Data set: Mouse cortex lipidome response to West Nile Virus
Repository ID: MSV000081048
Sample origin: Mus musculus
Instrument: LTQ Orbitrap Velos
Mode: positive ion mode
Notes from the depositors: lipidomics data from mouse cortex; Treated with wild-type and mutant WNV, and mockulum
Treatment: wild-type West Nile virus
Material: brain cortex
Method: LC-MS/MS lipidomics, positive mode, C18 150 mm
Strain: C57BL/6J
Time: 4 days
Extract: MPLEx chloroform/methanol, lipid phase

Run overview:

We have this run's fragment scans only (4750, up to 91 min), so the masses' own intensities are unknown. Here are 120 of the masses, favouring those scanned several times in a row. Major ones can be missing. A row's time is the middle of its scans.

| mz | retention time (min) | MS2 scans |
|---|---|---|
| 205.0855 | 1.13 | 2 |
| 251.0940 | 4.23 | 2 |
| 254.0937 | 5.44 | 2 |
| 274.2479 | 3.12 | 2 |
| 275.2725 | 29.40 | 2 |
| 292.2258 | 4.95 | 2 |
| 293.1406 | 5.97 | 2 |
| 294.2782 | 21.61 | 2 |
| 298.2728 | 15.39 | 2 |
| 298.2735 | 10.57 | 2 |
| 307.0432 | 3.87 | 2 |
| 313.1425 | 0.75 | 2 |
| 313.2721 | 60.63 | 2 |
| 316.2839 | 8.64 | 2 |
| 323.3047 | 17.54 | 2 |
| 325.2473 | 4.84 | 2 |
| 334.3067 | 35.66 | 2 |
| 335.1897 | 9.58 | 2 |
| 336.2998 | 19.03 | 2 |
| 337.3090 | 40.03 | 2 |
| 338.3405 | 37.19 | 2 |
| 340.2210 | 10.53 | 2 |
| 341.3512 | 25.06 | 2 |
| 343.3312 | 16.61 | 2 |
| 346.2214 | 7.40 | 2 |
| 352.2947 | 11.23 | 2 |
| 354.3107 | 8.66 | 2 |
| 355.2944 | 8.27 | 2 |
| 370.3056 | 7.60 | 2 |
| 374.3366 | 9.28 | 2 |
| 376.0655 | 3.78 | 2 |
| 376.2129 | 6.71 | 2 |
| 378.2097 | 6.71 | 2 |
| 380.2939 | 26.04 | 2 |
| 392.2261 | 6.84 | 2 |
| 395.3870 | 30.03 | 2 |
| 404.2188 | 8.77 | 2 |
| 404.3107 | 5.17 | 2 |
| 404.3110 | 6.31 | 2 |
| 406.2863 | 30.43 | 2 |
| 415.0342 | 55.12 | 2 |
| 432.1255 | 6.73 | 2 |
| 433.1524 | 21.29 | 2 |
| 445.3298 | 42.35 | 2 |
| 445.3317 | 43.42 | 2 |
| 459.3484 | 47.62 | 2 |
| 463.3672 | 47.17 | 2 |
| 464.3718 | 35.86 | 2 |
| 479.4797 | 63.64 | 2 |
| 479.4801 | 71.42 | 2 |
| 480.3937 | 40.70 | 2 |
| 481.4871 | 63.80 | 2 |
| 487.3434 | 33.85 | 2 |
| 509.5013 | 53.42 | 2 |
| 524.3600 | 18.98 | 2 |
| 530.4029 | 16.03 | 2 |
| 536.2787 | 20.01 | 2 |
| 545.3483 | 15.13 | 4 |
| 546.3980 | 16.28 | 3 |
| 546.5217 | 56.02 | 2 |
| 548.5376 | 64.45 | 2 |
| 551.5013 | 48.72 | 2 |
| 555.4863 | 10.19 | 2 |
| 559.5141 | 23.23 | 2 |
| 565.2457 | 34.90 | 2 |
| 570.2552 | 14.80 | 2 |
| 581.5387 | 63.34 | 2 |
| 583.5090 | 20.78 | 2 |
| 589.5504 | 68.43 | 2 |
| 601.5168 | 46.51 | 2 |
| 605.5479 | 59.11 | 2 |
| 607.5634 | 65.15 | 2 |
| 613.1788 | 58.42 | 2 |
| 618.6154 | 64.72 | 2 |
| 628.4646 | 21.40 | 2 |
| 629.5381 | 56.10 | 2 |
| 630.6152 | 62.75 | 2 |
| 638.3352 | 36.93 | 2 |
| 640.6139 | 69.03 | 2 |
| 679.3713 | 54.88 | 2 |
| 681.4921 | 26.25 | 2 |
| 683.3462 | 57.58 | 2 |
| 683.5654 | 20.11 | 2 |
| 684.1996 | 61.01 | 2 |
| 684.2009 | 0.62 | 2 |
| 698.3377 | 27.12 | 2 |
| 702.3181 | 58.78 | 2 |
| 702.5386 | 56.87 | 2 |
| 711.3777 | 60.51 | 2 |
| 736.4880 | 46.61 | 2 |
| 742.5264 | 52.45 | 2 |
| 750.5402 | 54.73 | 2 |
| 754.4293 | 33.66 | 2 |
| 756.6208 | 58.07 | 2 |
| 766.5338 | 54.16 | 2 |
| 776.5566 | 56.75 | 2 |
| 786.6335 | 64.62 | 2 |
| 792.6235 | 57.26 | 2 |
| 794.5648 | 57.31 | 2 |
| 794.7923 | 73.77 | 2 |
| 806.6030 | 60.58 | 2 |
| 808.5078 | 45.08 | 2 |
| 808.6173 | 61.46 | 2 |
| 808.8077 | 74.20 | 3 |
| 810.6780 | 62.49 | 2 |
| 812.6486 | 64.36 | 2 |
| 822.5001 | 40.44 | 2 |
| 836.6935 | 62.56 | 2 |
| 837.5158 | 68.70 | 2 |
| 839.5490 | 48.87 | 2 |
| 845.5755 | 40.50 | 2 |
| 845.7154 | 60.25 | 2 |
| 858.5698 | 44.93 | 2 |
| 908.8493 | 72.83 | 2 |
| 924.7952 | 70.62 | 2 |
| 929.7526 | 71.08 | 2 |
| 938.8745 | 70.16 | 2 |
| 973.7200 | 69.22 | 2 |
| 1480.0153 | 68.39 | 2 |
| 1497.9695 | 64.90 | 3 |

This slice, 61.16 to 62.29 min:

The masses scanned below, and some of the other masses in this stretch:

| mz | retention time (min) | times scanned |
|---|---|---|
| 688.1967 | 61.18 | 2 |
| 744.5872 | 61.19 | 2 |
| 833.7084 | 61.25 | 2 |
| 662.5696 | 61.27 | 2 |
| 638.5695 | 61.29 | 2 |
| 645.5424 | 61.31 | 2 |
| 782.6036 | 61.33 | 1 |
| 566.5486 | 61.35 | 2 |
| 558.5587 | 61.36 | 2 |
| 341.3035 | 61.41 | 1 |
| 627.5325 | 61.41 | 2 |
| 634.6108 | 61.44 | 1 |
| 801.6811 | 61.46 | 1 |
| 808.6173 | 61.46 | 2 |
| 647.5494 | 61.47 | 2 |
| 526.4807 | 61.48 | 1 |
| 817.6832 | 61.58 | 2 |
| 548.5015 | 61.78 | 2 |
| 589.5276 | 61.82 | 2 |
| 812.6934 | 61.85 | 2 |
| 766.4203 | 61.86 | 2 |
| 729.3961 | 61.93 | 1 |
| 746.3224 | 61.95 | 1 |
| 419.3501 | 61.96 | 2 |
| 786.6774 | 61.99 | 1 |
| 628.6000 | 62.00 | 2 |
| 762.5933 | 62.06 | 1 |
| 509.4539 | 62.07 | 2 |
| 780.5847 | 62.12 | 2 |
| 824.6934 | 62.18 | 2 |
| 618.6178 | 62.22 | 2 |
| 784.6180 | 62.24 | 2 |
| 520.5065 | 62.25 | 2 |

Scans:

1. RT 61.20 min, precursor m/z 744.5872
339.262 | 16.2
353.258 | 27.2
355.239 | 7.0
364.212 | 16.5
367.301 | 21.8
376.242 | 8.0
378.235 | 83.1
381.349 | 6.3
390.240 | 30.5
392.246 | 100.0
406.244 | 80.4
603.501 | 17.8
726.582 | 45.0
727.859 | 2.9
Ion C42H83NO7P+, likely [M+H]+ of C42H82NO7P; structure open. A better scan would help confirm this. Estimated probability 0.93.
Annotated peaks:
- 392.246: C23H37O3P+•
- 390.240: C19H37NO5P+
- 381.349: C28H45+
- 367.301: C26H39O+
- 355.239: C20H36O3P+

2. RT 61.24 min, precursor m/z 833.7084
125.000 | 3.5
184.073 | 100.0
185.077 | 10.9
Ion C47H98N2O7P+, likely [M+H]+ of C47H97N2O7P; structure open. Estimated probability 0.89.
Annotated peaks:
- 184.073: C5H15NO4P+

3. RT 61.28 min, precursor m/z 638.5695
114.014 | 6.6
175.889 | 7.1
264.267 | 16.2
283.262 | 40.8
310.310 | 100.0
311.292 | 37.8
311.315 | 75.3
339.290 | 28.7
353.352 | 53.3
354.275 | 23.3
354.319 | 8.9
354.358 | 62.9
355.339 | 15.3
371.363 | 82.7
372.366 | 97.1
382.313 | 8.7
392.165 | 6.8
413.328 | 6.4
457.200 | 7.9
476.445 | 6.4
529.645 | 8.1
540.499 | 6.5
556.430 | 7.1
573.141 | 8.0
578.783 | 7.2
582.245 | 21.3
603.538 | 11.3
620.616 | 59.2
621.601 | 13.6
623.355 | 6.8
Ion formula probably C39H76NO5+.

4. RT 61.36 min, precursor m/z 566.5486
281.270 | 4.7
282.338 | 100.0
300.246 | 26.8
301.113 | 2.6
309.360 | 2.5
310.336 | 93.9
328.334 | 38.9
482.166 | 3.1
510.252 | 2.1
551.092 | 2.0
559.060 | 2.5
The ion is C36H72NO3+. A better scan would help confirm this. Some main peaks are unassigned, so the spectrum may be mixed.

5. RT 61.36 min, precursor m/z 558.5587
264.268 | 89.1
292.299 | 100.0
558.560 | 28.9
The ion is C38H72NO+. Estimated probability 0.93.
Annotated peaks:
- 558.560: precursor
- 292.299: C20H38N+
- 264.268: C18H34N+

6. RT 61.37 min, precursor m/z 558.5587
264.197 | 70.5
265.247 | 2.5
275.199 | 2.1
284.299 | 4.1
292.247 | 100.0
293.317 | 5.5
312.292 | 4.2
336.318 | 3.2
The ion is C38H72NO+. A better scan would help confirm this. Some main peaks are unassigned, so the spectrum may be mixed.

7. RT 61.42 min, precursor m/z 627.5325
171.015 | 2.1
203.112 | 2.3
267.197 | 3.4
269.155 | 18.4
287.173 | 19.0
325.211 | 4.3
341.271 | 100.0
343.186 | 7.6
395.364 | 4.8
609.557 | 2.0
The ion is C41H71O4+. A better scan would help confirm this.

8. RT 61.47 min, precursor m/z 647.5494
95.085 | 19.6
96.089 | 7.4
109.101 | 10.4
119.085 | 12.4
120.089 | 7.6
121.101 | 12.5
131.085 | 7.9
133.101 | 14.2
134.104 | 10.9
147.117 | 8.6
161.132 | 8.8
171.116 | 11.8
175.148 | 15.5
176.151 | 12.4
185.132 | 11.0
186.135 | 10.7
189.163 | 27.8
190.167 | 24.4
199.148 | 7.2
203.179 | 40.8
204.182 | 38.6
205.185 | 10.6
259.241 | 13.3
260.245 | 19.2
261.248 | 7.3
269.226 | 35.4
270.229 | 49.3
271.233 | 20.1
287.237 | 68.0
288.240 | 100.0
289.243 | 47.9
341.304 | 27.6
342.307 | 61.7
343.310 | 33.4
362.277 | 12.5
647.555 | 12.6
Ion formula probably C41H73O5+. The selected precursor is its M+2 isotope peak.

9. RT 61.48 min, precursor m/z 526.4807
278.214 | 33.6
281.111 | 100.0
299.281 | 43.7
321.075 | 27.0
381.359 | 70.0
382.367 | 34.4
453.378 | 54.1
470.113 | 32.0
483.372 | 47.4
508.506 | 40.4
The ion is C32H64NO4+. A better scan would help confirm this.

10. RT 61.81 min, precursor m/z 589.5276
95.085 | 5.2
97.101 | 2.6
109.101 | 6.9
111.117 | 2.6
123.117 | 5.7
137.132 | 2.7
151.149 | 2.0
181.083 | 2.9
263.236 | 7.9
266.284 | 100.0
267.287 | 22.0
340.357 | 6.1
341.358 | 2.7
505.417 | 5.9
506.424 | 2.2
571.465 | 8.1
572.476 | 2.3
Ion formula probably C37H69N2O3+. This ion alone may not settle the call. Estimated probability 0.73.
Annotated peaks:
- 340.357: C22H46NO+
- 266.284: C18H36N+
- 263.236: C18H31O+
- 123.117: C9H15+
- 109.101: C8H13+
- 95.085: C7H11+

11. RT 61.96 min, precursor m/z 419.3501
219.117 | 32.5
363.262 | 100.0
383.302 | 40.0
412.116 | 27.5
Ion formula probably C27H47O3+.

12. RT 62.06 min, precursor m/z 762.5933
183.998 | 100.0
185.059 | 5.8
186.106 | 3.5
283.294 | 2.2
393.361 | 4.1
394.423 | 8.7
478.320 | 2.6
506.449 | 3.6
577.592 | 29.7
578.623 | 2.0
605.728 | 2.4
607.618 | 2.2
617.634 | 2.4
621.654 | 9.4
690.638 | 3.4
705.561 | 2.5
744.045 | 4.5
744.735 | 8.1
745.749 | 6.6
Ion formula probably C42H85NO8P+. A better scan would help confirm this.

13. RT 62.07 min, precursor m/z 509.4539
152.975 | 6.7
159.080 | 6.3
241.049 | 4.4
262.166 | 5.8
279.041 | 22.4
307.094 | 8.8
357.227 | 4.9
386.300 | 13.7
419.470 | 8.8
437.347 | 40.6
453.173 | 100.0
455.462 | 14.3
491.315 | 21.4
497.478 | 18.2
Ion formula probably C32H61O4+. A better scan would help confirm this. Some main peaks are unassigned, so the spectrum may be mixed.

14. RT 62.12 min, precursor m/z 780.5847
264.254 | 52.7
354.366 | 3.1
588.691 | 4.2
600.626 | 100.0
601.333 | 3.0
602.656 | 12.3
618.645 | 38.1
Ion formula probably C45H83NO7P+. A better scan would help confirm this. Some main peaks are unassigned, so the spectrum may be mixed.

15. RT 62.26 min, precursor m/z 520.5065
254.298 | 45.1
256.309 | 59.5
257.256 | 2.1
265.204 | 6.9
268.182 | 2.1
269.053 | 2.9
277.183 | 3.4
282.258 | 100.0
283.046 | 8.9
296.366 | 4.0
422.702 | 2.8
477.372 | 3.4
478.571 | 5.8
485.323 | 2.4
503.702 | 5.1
Ion formula probably C34H66NO2+. A better scan would help confirm this.

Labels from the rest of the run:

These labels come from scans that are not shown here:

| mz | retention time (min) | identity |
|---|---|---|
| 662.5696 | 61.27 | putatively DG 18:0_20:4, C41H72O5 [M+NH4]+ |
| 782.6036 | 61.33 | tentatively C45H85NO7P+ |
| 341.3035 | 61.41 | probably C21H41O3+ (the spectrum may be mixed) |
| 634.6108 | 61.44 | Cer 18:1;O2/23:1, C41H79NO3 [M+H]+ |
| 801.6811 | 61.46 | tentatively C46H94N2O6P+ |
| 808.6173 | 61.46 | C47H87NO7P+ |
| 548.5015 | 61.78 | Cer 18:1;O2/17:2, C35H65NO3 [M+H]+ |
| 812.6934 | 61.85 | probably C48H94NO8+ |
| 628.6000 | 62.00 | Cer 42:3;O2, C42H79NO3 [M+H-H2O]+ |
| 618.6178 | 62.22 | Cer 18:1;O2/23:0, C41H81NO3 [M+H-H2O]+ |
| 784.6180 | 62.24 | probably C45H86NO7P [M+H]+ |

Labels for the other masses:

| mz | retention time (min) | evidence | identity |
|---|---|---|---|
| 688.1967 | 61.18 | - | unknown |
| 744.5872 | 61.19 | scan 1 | probably C42H82NO7P [M+H]+ |
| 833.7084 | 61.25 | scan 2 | probably C47H97N2O7P [M+H]+ |
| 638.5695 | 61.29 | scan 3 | tentatively C39H76NO5+ |
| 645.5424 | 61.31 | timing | probably [M+H]+ of the molecule that gives 662.5696 (putatively DG 18:0_20:4) |
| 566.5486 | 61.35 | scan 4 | probably C36H72NO3+ (the spectrum may be mixed) |
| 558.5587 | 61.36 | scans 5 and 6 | C38H72NO+ |
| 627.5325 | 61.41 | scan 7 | probably C41H71O4+ |
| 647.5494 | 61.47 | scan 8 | perhaps an isotope peak of C41H73O5+ |
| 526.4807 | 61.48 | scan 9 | probably C32H64NO4+ |
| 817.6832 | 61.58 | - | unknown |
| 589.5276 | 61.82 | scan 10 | tentatively C37H69N2O3+ |
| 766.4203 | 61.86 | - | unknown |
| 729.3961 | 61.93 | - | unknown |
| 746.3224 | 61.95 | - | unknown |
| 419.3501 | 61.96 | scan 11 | tentatively C27H47O3+ |
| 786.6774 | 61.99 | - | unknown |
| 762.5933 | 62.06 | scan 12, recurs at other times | tentatively C42H85NO8P+ (perhaps background, or a peak's tail) |
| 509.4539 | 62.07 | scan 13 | tentatively C32H61O4+ (the spectrum may be mixed) |
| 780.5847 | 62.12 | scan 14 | tentatively C45H83NO7P+ (the spectrum may be mixed) |
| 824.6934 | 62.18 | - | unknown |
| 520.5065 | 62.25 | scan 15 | tentatively C34H66NO2+ |

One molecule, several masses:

- At 61.27 min, 2 masses probably come from one molecule, putatively DG 18:0_20:4 (C41H72O5): 662.5696 [M+NH4]+ and 645.5424 [M+H]+.